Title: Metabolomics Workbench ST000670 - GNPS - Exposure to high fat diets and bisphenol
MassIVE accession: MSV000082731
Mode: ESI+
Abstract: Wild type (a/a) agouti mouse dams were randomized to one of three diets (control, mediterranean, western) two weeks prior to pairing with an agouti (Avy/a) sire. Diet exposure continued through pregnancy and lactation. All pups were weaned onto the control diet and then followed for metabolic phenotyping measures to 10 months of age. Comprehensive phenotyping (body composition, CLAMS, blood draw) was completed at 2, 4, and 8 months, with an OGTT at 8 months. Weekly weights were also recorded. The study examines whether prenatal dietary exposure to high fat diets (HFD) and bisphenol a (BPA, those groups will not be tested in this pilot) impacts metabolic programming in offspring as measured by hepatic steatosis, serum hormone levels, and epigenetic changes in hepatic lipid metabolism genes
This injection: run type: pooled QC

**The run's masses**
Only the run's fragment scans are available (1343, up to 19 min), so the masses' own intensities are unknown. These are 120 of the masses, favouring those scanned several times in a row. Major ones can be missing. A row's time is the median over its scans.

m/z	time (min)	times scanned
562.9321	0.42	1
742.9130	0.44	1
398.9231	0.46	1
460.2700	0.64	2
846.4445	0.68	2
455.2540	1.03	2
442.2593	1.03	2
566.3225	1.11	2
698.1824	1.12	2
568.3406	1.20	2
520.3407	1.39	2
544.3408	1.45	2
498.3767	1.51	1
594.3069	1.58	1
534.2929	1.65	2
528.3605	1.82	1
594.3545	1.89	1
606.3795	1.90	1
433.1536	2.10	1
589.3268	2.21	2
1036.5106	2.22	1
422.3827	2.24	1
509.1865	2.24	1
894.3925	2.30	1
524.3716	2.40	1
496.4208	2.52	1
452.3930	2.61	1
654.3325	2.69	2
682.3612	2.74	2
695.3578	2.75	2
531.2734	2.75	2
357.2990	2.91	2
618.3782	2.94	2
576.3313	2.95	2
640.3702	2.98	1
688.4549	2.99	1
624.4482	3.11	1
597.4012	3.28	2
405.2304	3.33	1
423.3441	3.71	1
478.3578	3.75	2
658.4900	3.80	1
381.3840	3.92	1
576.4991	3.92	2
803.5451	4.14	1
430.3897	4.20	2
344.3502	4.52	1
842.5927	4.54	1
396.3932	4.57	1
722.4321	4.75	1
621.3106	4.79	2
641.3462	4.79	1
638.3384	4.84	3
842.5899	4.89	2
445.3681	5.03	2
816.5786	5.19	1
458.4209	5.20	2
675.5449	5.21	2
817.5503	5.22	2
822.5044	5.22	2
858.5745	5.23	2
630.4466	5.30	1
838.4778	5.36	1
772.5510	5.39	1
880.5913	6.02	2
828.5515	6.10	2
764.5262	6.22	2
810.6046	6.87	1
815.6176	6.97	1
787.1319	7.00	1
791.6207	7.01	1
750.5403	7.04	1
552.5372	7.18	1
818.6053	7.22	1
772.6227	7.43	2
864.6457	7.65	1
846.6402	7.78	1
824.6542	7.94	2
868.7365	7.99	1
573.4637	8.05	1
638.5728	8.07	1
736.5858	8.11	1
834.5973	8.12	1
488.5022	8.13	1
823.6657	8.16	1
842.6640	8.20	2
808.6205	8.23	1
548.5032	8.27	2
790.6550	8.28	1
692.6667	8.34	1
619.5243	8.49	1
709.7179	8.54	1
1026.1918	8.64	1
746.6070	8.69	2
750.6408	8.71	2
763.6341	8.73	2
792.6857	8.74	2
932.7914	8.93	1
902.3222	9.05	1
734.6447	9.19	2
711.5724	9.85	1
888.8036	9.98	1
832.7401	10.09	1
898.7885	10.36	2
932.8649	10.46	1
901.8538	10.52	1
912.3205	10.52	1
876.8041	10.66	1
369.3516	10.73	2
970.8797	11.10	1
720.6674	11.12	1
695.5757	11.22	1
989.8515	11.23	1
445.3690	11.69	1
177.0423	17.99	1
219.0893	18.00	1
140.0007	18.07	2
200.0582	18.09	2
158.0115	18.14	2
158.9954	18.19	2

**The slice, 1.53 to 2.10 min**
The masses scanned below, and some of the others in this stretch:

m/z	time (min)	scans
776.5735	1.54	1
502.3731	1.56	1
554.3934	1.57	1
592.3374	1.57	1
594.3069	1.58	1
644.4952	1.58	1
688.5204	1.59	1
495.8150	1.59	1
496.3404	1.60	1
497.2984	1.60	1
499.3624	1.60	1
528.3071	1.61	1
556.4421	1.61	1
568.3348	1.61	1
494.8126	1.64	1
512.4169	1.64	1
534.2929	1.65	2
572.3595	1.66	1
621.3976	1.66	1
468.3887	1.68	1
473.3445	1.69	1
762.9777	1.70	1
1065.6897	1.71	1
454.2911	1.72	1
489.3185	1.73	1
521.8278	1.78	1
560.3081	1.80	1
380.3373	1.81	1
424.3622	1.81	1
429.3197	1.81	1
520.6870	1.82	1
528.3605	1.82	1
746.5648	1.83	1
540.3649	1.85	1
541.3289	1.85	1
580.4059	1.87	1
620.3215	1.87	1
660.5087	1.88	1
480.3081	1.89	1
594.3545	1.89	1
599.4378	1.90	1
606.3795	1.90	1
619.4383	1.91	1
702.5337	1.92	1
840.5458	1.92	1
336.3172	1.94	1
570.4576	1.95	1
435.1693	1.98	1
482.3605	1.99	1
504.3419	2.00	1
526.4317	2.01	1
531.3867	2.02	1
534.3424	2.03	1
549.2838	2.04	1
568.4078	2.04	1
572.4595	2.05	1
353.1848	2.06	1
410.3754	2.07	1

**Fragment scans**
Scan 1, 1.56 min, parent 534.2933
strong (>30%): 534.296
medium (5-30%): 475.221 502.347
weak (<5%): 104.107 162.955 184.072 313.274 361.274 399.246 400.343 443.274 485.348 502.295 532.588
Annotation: Mass differences fit C3H9N to 475.221. Tentatively the lipid LPC 16:0 (C24H50NO7P, [M+K]+).

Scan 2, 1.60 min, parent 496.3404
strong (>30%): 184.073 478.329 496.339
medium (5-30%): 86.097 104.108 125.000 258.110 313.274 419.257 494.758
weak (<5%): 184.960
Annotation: Elutes with scan 1, and the two masses fit one molecule, C24H50NO7P, as [M+K]+ there and [M+H]+ here. LPC 16:0, C24H50NO7P, [M+H]+; lysophosphatidylcholine by its class-specific fragments.

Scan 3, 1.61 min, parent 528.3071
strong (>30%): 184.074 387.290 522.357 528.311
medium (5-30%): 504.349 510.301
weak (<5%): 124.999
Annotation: Mass differences fit C2H8NO4P to 387.290. Ion formula probably C27H47NO7P+. Likely class: Glycerophospholipids.

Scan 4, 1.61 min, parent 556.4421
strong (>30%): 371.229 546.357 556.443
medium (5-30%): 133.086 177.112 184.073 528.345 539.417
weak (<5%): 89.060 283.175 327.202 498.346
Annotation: Mass differences fit NH3 to 539.417. By mass alone: 89.060 C4H9O2+.

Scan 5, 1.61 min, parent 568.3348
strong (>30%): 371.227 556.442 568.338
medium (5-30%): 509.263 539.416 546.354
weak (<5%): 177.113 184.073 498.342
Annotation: Mass differences fit C3H9N to 509.263. Ion formula probably C28H52NNaO7P+. Some main peaks are unassigned, so the spectrum may be mixed.

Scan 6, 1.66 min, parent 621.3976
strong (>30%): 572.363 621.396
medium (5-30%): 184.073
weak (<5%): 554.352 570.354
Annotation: Ion formula probably C30H62KO10+. Another ion of the same compound would help confirm this.

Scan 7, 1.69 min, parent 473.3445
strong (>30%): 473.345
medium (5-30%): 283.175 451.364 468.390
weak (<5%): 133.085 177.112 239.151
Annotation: Ion formula probably C24H50NaO7+.

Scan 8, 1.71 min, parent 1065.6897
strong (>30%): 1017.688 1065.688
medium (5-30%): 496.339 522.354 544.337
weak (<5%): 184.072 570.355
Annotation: Probably LPC 18:1, C26H52NO7P, as [2M+Na]+. Another ion of the same compound would help confirm this.

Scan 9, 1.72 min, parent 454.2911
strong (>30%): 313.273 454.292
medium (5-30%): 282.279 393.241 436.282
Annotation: Fragments are those of a lysophosphatidylethanolamine. Mass fits LPE 16:0, C21H44NO7P, as [M+H]+.

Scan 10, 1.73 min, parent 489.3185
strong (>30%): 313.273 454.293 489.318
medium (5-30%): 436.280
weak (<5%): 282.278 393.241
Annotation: Ion formula C24H50KO7+; adduct and structure open. Another ion of the same compound would help confirm this.

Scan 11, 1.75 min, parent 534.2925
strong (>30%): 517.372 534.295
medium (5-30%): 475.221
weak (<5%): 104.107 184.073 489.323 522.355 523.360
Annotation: Comes out with scan 2, and the two masses fit one molecule, C24H50NO7P, as [M+H]+ there and [M+K]+ here. From this scan alone: Mass differences fit C3H9N to 475.221. By mass alone: 104.107 C5H14NO+.

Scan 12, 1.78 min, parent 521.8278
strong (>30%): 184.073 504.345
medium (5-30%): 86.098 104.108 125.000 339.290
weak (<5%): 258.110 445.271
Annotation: By mass alone: 104.108 C5H14NO+, 86.098 C5H12N+.

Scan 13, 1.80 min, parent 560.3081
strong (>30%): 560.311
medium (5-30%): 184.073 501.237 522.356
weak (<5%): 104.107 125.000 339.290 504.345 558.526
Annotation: Mass differences fit C3H9N to 501.237. Probably LPC 18:1, C26H52NO7P, as [M+K]+.

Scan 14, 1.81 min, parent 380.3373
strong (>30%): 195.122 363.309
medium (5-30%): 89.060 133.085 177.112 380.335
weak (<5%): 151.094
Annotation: Mass differences fit NH3 to 363.309. Likely 3,6,9,12-Tetraoxatetracosan-1-ol, CCCCCCCCCCCCOCCOCCOCCOCCO or a close isomer (C20H42O5, [M+NH4]+). Likely class: Organooxygen compounds.

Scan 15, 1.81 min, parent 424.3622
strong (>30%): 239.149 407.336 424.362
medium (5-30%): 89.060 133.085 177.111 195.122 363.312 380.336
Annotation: Mass differences fit NH3 to 407.336. Likely Laureth-5, CCCCCCCCCCCCOCCOCCOCCOCCOCCO or a close isomer (C22H46O6, [M+NH4]+). Likely class: Organooxygen compounds.

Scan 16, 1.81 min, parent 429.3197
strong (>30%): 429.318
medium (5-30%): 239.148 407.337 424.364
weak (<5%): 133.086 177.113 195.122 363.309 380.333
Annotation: Appears at about the same time as scan 15, and together they fit one molecule, C22H46O6, as [M+NH4]+ there and [M+Na]+ here. So this ion is probably C22H46NaO6+.

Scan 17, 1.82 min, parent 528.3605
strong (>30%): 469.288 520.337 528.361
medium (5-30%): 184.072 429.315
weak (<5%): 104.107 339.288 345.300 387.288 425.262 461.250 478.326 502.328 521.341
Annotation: Mass differences fit C3H9N to 469.288. By mass alone: 104.107 C5H14NO+.

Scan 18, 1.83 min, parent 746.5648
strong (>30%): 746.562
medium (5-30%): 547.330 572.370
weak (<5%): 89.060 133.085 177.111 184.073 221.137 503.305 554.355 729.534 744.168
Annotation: Mass differences fit NH3 to 729.534. Ion formula probably C37H80NO13+. This scan alone may not settle the call.
Possible structures for C37H76O13 [M+NH4]+ (probability):
- CCCCCCCCCCCCCOCCOCCOCCOCCOCCOCCOCCOCCOCCOCCOCCOCCO (11%)
- CC(C)CCCCCCCCCCOCCOCCOCCOCCOCCOCCOCCOCCOCCOCCOCCOCCO (3%)
- none of these (86%)

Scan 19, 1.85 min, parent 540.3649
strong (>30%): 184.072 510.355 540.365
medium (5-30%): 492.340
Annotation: Mass differences fit CH2O to 510.355. Tentatively the lipid LPC 18:0;O (C26H54NO8P, [M+H]+).

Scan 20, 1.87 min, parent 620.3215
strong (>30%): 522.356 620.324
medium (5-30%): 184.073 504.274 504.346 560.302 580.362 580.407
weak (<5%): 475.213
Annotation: Ranked ion formulas (unconfirmed): C31H51KNO9+, score 0.12.

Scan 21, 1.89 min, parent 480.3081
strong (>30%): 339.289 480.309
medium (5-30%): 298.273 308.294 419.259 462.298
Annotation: Lipid: LPE 18:1 (C23H46NO7P, [M+H]+).

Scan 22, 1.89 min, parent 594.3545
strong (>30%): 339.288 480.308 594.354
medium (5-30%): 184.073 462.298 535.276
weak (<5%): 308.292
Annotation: Tentatively the lipid LPC 22:4 (C30H54NO7P, [M+Na]+). Another ion of the same compound would help confirm this.

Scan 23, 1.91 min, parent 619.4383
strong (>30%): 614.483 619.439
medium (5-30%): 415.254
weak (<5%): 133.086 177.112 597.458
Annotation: Ion formula probably C31H64NaO10+. Another ion of the same compound would help confirm this.

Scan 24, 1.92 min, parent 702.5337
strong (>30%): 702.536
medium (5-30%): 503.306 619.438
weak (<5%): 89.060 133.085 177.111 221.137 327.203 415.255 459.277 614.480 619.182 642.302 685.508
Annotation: Ion formula probably C35H76NO12+.

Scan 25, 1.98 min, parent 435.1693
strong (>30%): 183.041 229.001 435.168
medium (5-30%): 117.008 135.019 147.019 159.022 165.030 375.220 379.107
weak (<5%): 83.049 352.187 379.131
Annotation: Mass differences fit C4H8 to 379.107. Ion formula probably C19H33O7P2+. May be an in-source fragment.

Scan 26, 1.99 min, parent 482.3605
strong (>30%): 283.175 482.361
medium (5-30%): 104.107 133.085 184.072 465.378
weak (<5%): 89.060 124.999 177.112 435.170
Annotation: Ion formula probably C24H53NO6P+.

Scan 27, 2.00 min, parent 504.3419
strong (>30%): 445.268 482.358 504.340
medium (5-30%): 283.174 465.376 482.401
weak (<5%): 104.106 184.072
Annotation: Mass differences fit C3H9N to 445.268. Ion formula probably C24H52NNaO6P+.

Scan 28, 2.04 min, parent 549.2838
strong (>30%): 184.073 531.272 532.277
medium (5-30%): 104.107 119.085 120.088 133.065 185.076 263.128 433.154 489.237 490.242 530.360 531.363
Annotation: Mass differences fit H2O to 531.272. By mass alone: 104.107 C5H14NO+. Ranked ion formulas (unconfirmed): C28H41N2O9+, score 0.23.

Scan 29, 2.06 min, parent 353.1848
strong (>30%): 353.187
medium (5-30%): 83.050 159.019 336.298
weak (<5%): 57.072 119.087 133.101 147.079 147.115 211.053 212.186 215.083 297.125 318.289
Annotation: By mass alone: 133.101 C10H13+.

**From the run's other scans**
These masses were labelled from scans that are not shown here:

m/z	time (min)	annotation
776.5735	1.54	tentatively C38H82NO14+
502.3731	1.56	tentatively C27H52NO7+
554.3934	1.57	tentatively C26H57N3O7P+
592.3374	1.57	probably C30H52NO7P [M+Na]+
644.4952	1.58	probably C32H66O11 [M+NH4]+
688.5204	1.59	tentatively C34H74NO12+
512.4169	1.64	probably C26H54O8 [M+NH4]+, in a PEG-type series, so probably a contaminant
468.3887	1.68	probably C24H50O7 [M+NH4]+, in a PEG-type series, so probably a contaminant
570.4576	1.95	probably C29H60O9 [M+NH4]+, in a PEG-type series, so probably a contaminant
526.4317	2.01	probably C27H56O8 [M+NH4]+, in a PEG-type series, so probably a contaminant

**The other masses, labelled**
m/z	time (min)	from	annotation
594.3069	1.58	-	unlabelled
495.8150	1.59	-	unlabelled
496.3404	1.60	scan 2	LPC 16:0, C24H50NO7P [M+H]+
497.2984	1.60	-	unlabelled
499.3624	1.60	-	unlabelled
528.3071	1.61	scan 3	tentatively C27H47NO7P+
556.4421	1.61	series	likely a PEG-type polymer or detergent, in a series 44.026 Da apart in neutral mass
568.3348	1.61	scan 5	tentatively C28H52NNaO7P+ (the spectrum may be mixed)
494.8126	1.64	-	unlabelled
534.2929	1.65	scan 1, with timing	probably [M+K]+ of the molecule that gives 496.3404 (LPC 16:0)
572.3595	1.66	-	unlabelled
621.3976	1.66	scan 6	tentatively C30H62KO10+
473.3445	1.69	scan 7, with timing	probably [M+Na]+ of the molecule that gives 468.3887 (C24H50O7), in a PEG-type series, so probably a contaminant
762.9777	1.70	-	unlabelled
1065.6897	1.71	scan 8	likely LPC 18:1, C26H52NO7P [2M+Na]+
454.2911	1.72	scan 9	LPE 16:0, C21H44NO7P [M+H]+
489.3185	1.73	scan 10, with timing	probably [M+K]+ of the molecule that gives 468.3887 (C24H50O7), in a PEG-type series, so probably a contaminant
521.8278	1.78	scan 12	unlabelled
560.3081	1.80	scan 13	likely LPC 18:1, C26H52NO7P [M+K]+
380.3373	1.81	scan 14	likely 3,6,9,12-Tetraoxatetracosan-1-ol or an isomer, C20H42O5 [M+NH4]+, usually a lab contaminant
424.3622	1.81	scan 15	likely Laureth-5 or an isomer, C22H46O6 [M+NH4]+, usually a lab contaminant
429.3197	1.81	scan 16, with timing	probably [M+Na]+ of the molecule that gives 424.3622 (likely Laureth-5 or an isomer), usually a lab contaminant
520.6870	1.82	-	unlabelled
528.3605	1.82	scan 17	unlabelled
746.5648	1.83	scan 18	tentatively C37H80NO13+
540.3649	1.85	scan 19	tentatively LPC 18:0;O, C26H54NO8P [M+H]+
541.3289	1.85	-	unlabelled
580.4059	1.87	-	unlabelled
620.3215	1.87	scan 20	unlabelled
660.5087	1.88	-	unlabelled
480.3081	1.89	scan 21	LPE 18:1, C23H46NO7P [M+H]+
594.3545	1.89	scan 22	tentatively LPC 22:4, C30H54NO7P [M+Na]+
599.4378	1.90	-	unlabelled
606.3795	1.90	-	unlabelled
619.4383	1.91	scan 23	tentatively C31H64NaO10+
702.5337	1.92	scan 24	tentatively C35H76NO12+
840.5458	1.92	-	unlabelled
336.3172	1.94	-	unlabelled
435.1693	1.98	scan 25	tentatively C19H33O7P2+
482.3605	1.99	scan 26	tentatively C24H53NO6P+
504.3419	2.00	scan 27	tentatively C24H52NNaO6P+
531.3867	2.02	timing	probably [M+Na]+ of the molecule that gives 526.4317 (C27H56O8), in a PEG-type series, so probably a contaminant
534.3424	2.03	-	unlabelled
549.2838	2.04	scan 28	unlabelled
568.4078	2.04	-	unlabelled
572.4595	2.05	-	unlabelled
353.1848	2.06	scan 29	unlabelled
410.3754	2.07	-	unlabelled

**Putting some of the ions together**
- At 1.60 min, 2 masses probably come from one molecule, LPC 16:0 (C24H50NO7P): 496.3404 [M+H]+ and 534.2929 [M+K]+.
- At 1.68 min, 3 masses probably come from one molecule, C24H50O7, in a PEG-type series, so probably a contaminant: 468.3887 [M+NH4]+, 473.3445 [M+Na]+ and 489.3185 [M+K]+.
- At 1.81 min, 2 masses probably come from one molecule, likely Laureth-5 or an isomer (C22H46O6), usually a lab contaminant: 424.3622 [M+NH4]+ and 429.3197 [M+Na]+.
- At 2.01 min, 2 masses probably come from one molecule, C27H56O8, in a PEG-type series, so probably a contaminant: 526.4317 [M+NH4]+ and 531.3867 [M+Na]+.